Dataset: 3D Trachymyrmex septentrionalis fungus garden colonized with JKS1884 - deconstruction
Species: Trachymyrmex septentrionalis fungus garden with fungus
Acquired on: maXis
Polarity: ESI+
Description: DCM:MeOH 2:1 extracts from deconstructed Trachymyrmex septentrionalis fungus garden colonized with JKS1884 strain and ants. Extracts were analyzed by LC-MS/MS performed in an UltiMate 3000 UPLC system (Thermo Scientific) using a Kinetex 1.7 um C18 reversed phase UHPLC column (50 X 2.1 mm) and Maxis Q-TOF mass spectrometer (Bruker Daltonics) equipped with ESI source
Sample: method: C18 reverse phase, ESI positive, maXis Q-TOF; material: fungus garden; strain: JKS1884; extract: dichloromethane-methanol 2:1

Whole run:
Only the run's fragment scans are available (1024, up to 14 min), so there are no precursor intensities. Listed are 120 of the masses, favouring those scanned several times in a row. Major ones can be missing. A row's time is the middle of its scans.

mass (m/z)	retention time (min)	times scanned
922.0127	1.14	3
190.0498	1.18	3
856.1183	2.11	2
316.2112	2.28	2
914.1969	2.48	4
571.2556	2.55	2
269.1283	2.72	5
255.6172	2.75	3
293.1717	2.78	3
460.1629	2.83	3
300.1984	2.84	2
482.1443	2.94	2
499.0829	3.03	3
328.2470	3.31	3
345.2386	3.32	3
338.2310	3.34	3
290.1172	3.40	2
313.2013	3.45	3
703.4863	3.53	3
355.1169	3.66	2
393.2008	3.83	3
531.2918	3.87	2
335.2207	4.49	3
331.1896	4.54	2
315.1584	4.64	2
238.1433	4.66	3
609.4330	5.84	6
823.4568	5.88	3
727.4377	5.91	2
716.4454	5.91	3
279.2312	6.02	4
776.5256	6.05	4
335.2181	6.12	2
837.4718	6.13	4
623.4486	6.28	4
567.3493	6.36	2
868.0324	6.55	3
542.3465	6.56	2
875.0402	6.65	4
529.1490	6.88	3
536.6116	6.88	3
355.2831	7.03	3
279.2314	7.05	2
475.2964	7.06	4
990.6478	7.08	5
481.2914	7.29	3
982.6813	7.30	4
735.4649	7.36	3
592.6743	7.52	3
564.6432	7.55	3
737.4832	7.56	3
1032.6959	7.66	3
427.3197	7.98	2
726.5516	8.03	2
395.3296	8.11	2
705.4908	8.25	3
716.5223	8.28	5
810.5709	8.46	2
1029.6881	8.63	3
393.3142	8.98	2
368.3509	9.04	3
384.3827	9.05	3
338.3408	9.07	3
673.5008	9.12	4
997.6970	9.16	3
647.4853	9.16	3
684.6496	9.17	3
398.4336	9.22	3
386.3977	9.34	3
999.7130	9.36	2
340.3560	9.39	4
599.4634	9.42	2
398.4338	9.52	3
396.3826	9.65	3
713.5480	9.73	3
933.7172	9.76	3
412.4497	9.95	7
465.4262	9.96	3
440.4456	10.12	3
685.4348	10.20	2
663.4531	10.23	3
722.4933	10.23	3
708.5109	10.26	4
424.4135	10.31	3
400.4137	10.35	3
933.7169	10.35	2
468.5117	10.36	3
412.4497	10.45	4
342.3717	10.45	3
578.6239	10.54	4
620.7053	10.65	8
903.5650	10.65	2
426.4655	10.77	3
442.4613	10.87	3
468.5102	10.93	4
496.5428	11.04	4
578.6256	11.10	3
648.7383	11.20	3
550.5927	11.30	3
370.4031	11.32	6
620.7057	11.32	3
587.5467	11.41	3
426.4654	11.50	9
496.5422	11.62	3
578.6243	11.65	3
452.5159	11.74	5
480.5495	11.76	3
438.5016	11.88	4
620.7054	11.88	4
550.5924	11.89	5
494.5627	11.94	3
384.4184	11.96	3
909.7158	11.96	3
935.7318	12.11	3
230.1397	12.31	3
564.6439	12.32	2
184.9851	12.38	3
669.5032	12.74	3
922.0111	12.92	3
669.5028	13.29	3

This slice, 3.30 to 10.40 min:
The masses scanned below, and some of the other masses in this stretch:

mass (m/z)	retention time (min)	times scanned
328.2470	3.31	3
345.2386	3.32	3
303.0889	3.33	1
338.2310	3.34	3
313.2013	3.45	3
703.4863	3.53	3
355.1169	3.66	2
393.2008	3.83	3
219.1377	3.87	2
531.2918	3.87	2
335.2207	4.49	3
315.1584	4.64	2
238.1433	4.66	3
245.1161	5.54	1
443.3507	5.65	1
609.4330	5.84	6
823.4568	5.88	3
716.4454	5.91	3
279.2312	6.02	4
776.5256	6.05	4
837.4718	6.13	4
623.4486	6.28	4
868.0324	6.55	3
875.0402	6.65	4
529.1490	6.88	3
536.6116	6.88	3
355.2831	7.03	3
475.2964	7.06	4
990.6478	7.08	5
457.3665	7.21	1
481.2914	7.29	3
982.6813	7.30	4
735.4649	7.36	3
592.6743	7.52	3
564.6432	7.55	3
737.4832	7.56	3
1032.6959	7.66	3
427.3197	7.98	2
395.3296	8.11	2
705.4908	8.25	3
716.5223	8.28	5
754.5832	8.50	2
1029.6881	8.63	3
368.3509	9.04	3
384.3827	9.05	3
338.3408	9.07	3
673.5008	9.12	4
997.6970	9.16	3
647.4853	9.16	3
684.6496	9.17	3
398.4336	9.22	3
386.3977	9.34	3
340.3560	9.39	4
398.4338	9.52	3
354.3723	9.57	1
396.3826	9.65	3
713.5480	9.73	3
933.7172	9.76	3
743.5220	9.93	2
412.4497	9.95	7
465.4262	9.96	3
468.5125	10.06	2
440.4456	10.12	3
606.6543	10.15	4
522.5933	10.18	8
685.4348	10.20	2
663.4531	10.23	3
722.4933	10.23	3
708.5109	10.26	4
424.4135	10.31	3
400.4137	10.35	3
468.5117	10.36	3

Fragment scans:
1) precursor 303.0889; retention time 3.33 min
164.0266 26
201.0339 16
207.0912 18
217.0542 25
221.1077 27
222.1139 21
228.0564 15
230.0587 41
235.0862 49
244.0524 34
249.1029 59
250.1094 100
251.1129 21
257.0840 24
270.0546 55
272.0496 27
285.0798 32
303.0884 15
Formula only (level 4): C16H15ClN2O2, [M+H]+.
Peak formulas, by exact mass: 164.0266: C9H7ClN+ loss of C7H9NO2; 201.0339: C12H8ClN+•; 207.0912: C14H11N2+ loss of C2H5ClO2; 221.1077: C15H13N2+ loss of CH3ClO2; 228.0564: C14H11ClN+ loss of C2H5NO2; 235.0862: C15H11N2O+; 244.0524: C14H11ClNO+ loss of C2H5NO; 249.1029: C16H13N2O+; 250.1094: C16H14N2O+•; 257.0840: C15H14ClN2+ loss of CH2O2; 270.0546: C15H11ClN2O+•; 285.0798: C16H14ClN2O+ loss of H2O; 303.0884: C16H16ClN2O2+ (precursor)

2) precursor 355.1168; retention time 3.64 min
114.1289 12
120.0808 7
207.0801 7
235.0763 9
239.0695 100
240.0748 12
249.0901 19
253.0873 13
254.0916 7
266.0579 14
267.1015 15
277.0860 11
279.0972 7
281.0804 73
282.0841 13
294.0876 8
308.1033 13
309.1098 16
Ion C20H19O6+, likely [M+H]+ of C20H18O6; structure open. Estimated probability 0.95.
Possible structures for C20H18O6 [M+H]+ (probability): Viridiol, COC1C(O)c2coc3c2C(C)(c2ccc4c(c2C3=O)CCC4=O)C1O 38%; B-norviridiol lactone, COC1C(O)c2coc(=O)c3c2C(C)(c2ccc4c(c2-3)CCC4=O)C1O 6%; not listed 56%
Peak formulas, by exact mass: 207.0801: C15H11O+ loss of C5H8O5; 235.0763: C16H11O2+ loss of C4H8O4; 239.0695: C15H11O3+ loss of C5H8O3; 249.0901: C17H13O2+ loss of C3H6O4; 253.0873: C16H13O3+ loss of C4H6O3; 266.0579: C16H10O4+•; 267.1015: C17H15O3+ loss of C3H4O3; 277.0860: C18H13O3+ loss of C2H6O3; 281.0804: C17H13O4+ loss of C3H6O2; 308.1033: C19H16O4+•

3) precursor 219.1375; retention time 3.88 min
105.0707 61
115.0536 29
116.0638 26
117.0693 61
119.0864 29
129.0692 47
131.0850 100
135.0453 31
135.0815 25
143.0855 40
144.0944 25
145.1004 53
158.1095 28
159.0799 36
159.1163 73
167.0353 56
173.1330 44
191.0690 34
Ion formula C14H19O2+; adduct and structure open. Estimated probability 1.00.
Peak formulas, by exact mass: 105.0707: C8H9+ loss of C6H10O2; 115.0536: C9H7+ loss of C5H12O2; 117.0693: C9H9+ loss of C5H10O2; 119.0864: C9H11+ loss of C5H8O2; 129.0692: C10H9+ loss of C4H10O2; 131.0850: C10H11+ loss of C4H8O2; 135.0815: C9H11O+ loss of C5H8O; 143.0855: C11H11+ loss of C3H8O2; 144.0944: C11H12+•; 145.1004: C11H13+ loss of C3H6O2; 158.1095: C12H14+•; 159.0799: C11H11O+ loss of C3H8O; 159.1163: C12H15+ loss of C2H4O2; 173.1330: C13H17+ loss of CH2O2

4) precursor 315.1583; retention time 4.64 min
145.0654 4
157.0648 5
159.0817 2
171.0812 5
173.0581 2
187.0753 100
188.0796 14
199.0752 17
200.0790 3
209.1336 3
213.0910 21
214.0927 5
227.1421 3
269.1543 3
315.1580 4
Ion formula C19H23O4+; adduct and structure open. Estimated probability 1.00.
Peak formulas, by exact mass: 157.0648: C11H9O+ loss of C8H14O3; 171.0812: C12H11O+ loss of C7H12O3; 187.0753: C12H11O2+ loss of C7H12O2; 199.0752: C13H11O2+ loss of C6H12O2; 213.0910: C14H13O2+ loss of C5H10O2; 315.1580: C19H23O4+ (precursor)

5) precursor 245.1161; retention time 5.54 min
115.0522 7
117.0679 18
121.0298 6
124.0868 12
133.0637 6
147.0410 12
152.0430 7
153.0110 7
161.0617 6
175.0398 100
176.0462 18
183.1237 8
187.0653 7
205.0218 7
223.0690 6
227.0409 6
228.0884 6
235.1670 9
Ion formula C15H17O3+; adduct and structure open. Estimated probability 0.95.
Peak formulas, by exact mass: 175.0398: C10H7O3+ loss of C5H10; 176.0462: C10H8O3+•

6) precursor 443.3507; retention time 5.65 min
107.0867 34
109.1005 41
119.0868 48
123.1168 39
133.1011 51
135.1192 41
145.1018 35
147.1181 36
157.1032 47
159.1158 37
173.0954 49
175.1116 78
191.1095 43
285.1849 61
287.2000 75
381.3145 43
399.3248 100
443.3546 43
Ion formula C29H47O3+; adduct and structure open. Estimated probability 1.00. Likely class: Steroids and steroid derivatives.
Peak formulas, by exact mass: 109.1005: C8H13+; 123.1168: C9H15+; 133.1011: C10H13+; 145.1018: C11H13+; 173.0954: C12H13O+; 175.1116: C12H15O+; 285.1849: C19H25O2+ loss of C10H22O; 287.2000: C19H27O2+ loss of C10H20O; 381.3145: C27H41O+ loss of C2H6O2; 399.3248: C27H43O2+ loss of C2H4O; 443.3546: C29H47O3+ (precursor)

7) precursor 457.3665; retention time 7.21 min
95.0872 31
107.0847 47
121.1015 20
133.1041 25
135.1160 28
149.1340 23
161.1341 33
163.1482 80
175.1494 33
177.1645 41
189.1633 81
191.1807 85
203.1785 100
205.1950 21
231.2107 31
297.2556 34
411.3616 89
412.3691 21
Ion C30H49O3+, likely [M+H]+ of C30H48O3; structure open. Estimated probability 0.97. Likely class: Prenol lipids.
Possible structures for C30H48O3 [M+H]+ (probability): Oleanolic acid, CC1(C)CCC2(C(=O)O)CCC3(C)C(=CCC4C5(C)CCC(O)C(C)(C)C5CCC43C)C2C1 14%; Ursolic acid, CC1CCC2(C(=O)O)CCC3(C)C(=CCC4C5(C)CCC(O)C(C)(C)C5CCC43C)C2C1C 6%; 28-oxoallobetulin, CC1(C)CCC23CCC4(C)C(CCC5C6(C)CCC(O)C(C)(C)C6CCC54C)C2C1OC3=O 4%; not listed 76%
Peak formulas, by exact mass: 107.0847: C8H11+; 121.1015: C9H13+; 135.1160: C10H15+; 163.1482: C12H19+; 177.1645: C13H21+; 189.1633: C14H21+; 191.1807: C14H23+; 203.1785: C15H23+; 205.1950: C15H25+; 231.2107: C17H27+; 411.3616: C29H47O+ loss of CH2O2; 412.3691: C29H48O+•

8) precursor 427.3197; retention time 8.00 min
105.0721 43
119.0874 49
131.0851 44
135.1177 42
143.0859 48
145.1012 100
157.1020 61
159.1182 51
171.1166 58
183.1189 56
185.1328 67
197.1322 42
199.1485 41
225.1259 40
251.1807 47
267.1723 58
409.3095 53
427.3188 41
Ion formula C28H43O3+; adduct and structure open. Estimated probability 1.00.
Peak formulas, by exact mass: 131.0851: C10H11+; 135.1177: C10H15+; 143.0859: C11H11+; 145.1012: C11H13+; 157.1020: C12H13+; 171.1166: C13H15+; 185.1328: C14H17+; 197.1322: C15H17+; 199.1485: C15H19+; 251.1807: C19H23+ loss of C9H20O3; 409.3095: C28H41O2+ loss of H2O; 427.3188: C28H43O3+ (precursor)

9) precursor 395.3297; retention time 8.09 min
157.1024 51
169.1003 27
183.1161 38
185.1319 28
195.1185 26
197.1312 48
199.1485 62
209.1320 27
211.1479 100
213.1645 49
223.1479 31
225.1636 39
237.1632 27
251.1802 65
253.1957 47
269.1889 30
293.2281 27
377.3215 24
Ion formula C28H43O+; adduct and structure open. Estimated probability 1.00.
Peak formulas, by exact mass: 183.1161: C14H15+; 185.1319: C14H17+; 199.1485: C15H19+ loss of C13H24O; 209.1320: C16H17+ loss of C12H26O; 211.1479: C16H19+ loss of C12H24O; 213.1645: C16H21+ loss of C12H22O; 223.1479: C17H19+ loss of C11H24O; 225.1636: C17H21+ loss of C11H22O; 237.1632: C18H21+ loss of C10H22O; 251.1802: C19H23+ loss of C9H20O; 253.1957: C19H25+ loss of C9H18O; 269.1889: C19H25O+ loss of C9H18; 293.2281: C22H29+ loss of C6H14O; 377.3215: C28H41+ loss of H2O

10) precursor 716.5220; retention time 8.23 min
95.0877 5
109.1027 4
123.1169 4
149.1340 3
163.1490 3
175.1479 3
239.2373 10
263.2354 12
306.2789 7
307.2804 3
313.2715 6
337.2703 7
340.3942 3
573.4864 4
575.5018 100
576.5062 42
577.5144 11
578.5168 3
Fragments are those of a phosphatidylethanolamine. Mass fits PE 34:2, C39H74NO8P, as [M+H]+.
Peak formulas, by exact mass: 123.1169: C9H15+; 239.2373: C16H31O+; 306.2789: C20H36NO+; 575.5018: C37H67O4+ loss of C2H8NO4P

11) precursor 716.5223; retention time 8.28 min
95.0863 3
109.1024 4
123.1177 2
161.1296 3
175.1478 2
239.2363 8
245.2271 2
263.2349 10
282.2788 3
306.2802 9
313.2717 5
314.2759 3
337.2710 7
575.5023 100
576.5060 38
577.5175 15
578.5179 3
phosphatidylethanolamine; PE 34:2; C39H74NO8P; [M+H]+.
Peak formulas, by exact mass: 239.2363: C16H31O+; 306.2802: C20H36NO+; 575.5023: C37H67O4+ loss of C2H8NO4P; 577.5175: C37H69O4+ loss of C2H6NO4P

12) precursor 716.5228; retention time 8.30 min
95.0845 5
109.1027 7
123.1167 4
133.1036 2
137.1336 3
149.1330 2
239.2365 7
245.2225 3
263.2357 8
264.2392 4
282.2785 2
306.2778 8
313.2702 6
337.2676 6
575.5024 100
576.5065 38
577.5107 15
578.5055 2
Fragments are those of a phosphatidylethanolamine. Mass fits PE 34:2, C39H74NO8P, as [M+H]+.
Peak formulas, by exact mass: 123.1167: C9H15+; 239.2365: C16H31O+; 263.2357: C18H31O+; 306.2778: C20H36NO+; 575.5024: C37H67O4+ loss of C2H8NO4P

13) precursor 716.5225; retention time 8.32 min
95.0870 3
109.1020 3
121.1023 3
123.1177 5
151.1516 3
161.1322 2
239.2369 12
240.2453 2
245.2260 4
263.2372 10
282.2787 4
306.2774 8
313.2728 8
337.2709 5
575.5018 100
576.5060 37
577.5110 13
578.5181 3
Level 3: PE 34:2 | C39H74NO8P | [M+H]+.
Peak formulas, by exact mass: 123.1177: C9H15+; 239.2369: C16H31O+; 263.2372: C18H31O+; 282.2787: C18H36NO+; 313.2728: C19H37O3+; 575.5018: C37H67O4+ loss of C2H8NO4P

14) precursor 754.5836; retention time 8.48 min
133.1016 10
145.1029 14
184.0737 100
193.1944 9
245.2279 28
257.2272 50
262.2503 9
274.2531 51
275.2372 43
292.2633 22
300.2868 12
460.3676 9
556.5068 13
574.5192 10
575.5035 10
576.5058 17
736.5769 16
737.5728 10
Formula only (level 4): C42H72FN9O2, [M+H]+.
Peak formulas, by exact mass: 145.1029: C8H14FO+; 193.1944: C14H25+; 262.2503: C13H32N3O2+; 300.2868: C14H34N7+; 736.5769: C42H71FN9O+ loss of H2O

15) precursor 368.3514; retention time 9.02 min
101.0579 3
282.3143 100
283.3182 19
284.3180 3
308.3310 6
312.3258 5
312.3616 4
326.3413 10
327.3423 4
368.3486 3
Ion formula C23H46NO2+; adduct and structure open. Estimated probability 0.99.
Peak formulas, by exact mass: 282.3143: C19H40N+ loss of C4H6O2; 308.3310: C21H42N+ loss of C2H4O2; 312.3258: C20H42NO+ loss of C3H4O; 326.3413: C21H44NO+ loss of C2H2O; 368.3486: C23H46NO2+ (precursor)

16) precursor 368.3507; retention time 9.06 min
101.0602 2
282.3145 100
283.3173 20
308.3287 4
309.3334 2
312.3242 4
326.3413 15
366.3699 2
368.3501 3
Ion formula C23H46NO2+; adduct and structure open. Estimated probability 0.99.
Peak formulas, by exact mass: 282.3145: C19H40N+ loss of C4H6O2; 326.3413: C21H44NO+ loss of C2H2O; 368.3501: C23H46NO2+ (precursor)

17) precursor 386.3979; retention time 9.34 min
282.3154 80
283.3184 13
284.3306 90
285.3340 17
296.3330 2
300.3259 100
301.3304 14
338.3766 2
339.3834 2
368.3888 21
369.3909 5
Ion C24H52NO2+, likely [M+H]+ of C24H51NO2; structure open. Estimated probability 0.72.
Peak formulas, by exact mass: 282.3154: C19H40N+ loss of C5H12O2; 284.3306: C19H42N+ loss of C5H10O2; 300.3259: C19H42NO+ loss of C5H10O; 368.3888: C24H50NO+ loss of H2O

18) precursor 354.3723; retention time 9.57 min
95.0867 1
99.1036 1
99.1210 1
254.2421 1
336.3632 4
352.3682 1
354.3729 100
Ion formula C23H48NO+; adduct and structure open. Estimated probability 0.94.
Peak formulas, by exact mass: 336.3632: C23H46N+ loss of H2O

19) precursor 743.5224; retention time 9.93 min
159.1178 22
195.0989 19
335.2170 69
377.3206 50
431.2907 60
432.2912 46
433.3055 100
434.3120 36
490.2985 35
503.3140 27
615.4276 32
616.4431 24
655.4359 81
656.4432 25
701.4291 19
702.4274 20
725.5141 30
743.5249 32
C42H64FN10O+ fits the precursor's mass; [M+H]+ of C42H63FN10O. Structure not assigned.
Peak formulas, by exact mass: 195.0989: C7H11N6O+; 335.2170: C24H28F+; 431.2907: C26H35N6+; 432.2912: C27H36N4O+•; 433.3055: C26H37N6+; 434.3120: C29H39FN2+•; 490.2985: C29H37FN5O+; 503.3140: C27H37N9O+•; 616.4431: C35H54N9O+ loss of C7H10FN; 655.4359: C37H52FN10+ loss of C5H12O; 656.4432: C39H55FN7O+ loss of C3H9N3; 725.5141: C42H62FN10+ loss of H2O; 743.5249: C42H64FN10O+ (precursor)

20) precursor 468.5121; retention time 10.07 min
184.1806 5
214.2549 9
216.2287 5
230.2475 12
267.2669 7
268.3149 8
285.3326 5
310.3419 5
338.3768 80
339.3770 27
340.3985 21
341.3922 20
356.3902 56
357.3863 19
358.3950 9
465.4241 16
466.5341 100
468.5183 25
Best ion formula, uncertain: C31H66NO+.

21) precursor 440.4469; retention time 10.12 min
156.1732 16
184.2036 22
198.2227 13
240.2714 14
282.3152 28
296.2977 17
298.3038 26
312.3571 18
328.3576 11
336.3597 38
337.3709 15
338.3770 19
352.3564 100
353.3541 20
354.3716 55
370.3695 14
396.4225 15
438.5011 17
Best ion formula, uncertain: C28H58NO2+. This scan alone may not settle the call. Estimated probability 0.82.
Peak formulas, by exact mass: 198.2227: C13H28N+; 282.3152: C19H40N+ loss of C9H18O2; 328.3576: C21H46NO+ loss of C7H12O; 338.3770: C23H48N+ loss of C5H10O2; 352.3564: C23H46NO+ loss of C5H12O; 354.3716: C23H48NO+ loss of C5H10O; 370.3695: C23H48NO2+ loss of C5H10; 396.4225: C26H54NO+ loss of C2H4O

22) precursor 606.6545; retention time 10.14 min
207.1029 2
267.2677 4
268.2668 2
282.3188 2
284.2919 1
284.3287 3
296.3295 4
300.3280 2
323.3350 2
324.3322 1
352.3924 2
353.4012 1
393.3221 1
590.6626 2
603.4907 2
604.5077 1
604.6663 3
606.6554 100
Reads as siloxane background ion. This scan alone may not settle the call. Estimated probability 0.93.

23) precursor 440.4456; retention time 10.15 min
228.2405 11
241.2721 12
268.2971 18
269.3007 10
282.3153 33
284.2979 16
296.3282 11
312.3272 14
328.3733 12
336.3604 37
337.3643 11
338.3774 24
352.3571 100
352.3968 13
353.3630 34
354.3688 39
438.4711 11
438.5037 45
Best ion formula, uncertain: C28H58NO2+.

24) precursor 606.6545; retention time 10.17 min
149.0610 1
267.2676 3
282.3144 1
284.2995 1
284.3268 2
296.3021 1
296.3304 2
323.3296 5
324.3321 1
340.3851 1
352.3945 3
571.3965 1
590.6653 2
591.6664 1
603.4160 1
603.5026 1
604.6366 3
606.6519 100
Reads as siloxane background ion. This scan alone may not settle the call. Estimated probability 0.93.

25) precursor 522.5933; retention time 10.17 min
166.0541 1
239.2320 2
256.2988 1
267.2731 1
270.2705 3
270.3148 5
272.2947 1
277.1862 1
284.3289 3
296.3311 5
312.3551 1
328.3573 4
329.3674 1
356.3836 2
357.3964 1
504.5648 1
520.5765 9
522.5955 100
Ion formula C36H76N+; adduct and structure open. This scan alone may not settle the call.

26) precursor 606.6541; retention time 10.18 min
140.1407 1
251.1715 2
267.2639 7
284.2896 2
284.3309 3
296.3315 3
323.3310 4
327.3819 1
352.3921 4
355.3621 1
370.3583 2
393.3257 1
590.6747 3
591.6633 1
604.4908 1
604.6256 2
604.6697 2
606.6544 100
Reads as siloxane background ion. This scan alone may not settle the call. Estimated probability 0.93.

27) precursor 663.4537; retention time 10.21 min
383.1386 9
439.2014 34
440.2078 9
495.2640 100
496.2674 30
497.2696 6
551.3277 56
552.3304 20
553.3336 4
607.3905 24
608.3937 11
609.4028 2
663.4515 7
C42H63O4P, seen as [M+H]+. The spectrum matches Tris(2,4-di-tert-butylphenyl)phosphate, O(c1ccc(C(C)(C)C)cc1C(C)(C)C)P(=O)(Oc1ccc(C(C)(C)C)cc1C(C)(C)C)Oc1ccc(C(C)(C)C)cc1C(C)(C)C (MSI level 2).
Peak formulas, by exact mass: 439.2014: C26H32O4P+; 495.2640: C30H40O4P+ loss of C12H24; 551.3277: C34H48O4P+ loss of C8H16; 607.3905: C38H56O4P+ loss of C4H8; 663.4515: C42H64O4P+ (precursor)

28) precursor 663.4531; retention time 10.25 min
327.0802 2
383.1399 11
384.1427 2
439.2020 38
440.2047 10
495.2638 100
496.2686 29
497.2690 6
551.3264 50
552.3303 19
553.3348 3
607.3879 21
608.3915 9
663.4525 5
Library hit: Tris(2,4-di-tert-butylphenyl)phosphate; C42H63O4P; [M+H]+; CC(C)(C)c1ccc(OP(=O)(Oc2ccc(C(C)(C)C)cc2C(C)(C)C)Oc2ccc(C(C)(C)C)cc2C(C)(C)C)c(C(C)(C)C)c1.
Peak formulas, by exact mass: 383.1399: C22H24O4P+; 439.2020: C26H32O4P+; 495.2638: C30H40O4P+ loss of C12H24; 551.3264: C34H48O4P+ loss of C8H16; 663.4525: C42H64O4P+ (precursor)

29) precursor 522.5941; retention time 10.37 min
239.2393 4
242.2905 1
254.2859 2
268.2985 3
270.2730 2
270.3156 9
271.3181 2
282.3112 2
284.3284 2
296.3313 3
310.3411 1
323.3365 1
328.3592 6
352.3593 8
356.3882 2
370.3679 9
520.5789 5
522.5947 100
Best ion formula, uncertain: C36H76N+. This scan alone may not settle the call.

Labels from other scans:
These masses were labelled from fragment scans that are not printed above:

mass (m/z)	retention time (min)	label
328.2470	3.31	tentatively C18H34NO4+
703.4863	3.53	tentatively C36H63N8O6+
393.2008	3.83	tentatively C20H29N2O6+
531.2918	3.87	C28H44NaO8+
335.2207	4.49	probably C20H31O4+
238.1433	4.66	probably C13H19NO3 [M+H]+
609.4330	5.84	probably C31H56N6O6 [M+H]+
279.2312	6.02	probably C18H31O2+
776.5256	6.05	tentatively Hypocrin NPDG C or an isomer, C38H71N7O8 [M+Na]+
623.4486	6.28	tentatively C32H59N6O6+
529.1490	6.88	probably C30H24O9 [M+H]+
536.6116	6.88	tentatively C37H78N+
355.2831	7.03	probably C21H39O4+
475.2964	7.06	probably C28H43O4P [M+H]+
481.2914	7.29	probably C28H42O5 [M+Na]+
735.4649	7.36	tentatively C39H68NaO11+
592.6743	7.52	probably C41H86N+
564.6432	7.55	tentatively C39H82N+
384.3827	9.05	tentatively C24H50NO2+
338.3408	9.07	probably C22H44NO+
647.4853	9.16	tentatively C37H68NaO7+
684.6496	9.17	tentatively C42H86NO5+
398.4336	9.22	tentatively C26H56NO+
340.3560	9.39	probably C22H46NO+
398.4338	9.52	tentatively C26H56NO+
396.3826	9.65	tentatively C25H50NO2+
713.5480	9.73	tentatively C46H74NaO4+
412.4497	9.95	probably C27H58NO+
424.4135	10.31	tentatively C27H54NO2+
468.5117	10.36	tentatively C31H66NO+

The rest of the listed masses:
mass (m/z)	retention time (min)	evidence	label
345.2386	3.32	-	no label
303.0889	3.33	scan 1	probably C16H15ClN2O2 [M+H]+
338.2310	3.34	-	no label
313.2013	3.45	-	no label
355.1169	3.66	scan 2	probably C20H18O6 [M+H]+
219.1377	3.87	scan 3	C14H19O2+
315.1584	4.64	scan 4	C19H23O4+
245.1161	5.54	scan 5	C15H17O3+
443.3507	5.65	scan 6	C29H47O3+
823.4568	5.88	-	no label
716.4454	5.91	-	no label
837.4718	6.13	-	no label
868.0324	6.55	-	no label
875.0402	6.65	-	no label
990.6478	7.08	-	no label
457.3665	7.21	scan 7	probably C30H48O3 [M+H]+
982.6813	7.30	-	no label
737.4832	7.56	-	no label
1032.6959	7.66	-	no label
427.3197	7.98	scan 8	C28H43O3+
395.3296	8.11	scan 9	C28H43O+
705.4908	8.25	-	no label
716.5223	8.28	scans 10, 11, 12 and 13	PE 34:2, C39H74NO8P [M+H]+
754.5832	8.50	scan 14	probably C42H72FN9O2 [M+H]+
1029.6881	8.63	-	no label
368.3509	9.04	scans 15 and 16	C23H46NO2+
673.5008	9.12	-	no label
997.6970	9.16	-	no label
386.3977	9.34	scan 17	probably C24H51NO2 [M+H]+
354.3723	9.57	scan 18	C23H48NO+
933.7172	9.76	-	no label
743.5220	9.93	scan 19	probably C42H63FN10O [M+H]+
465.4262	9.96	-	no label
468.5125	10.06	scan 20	tentatively C31H66NO+
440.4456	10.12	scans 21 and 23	tentatively C28H58NO2+
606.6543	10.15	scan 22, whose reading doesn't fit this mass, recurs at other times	no label (perhaps background, or a peak's tail)
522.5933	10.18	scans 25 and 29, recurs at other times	probably C36H76N+ (perhaps background, or a peak's tail)
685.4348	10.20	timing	probably [M+Na]+ of the molecule that gives 663.4531 (putatively Tris(2,4-di-tert-butylphenyl)phosphate), usually a lab contaminant
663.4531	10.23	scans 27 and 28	putatively Tris(2,4-di-tert-butylphenyl)phosphate, C42H63O4P [M+H]+, usually a lab contaminant
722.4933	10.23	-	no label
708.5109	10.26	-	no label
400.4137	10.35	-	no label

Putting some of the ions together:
- At 10.23 min, 2 masses probably come from one molecule, putatively Tris(2,4-di-tert-butylphenyl)phosphate (C42H63O4P), usually a lab contaminant: 663.4531 [M+H]+ and 685.4348 [M+Na]+.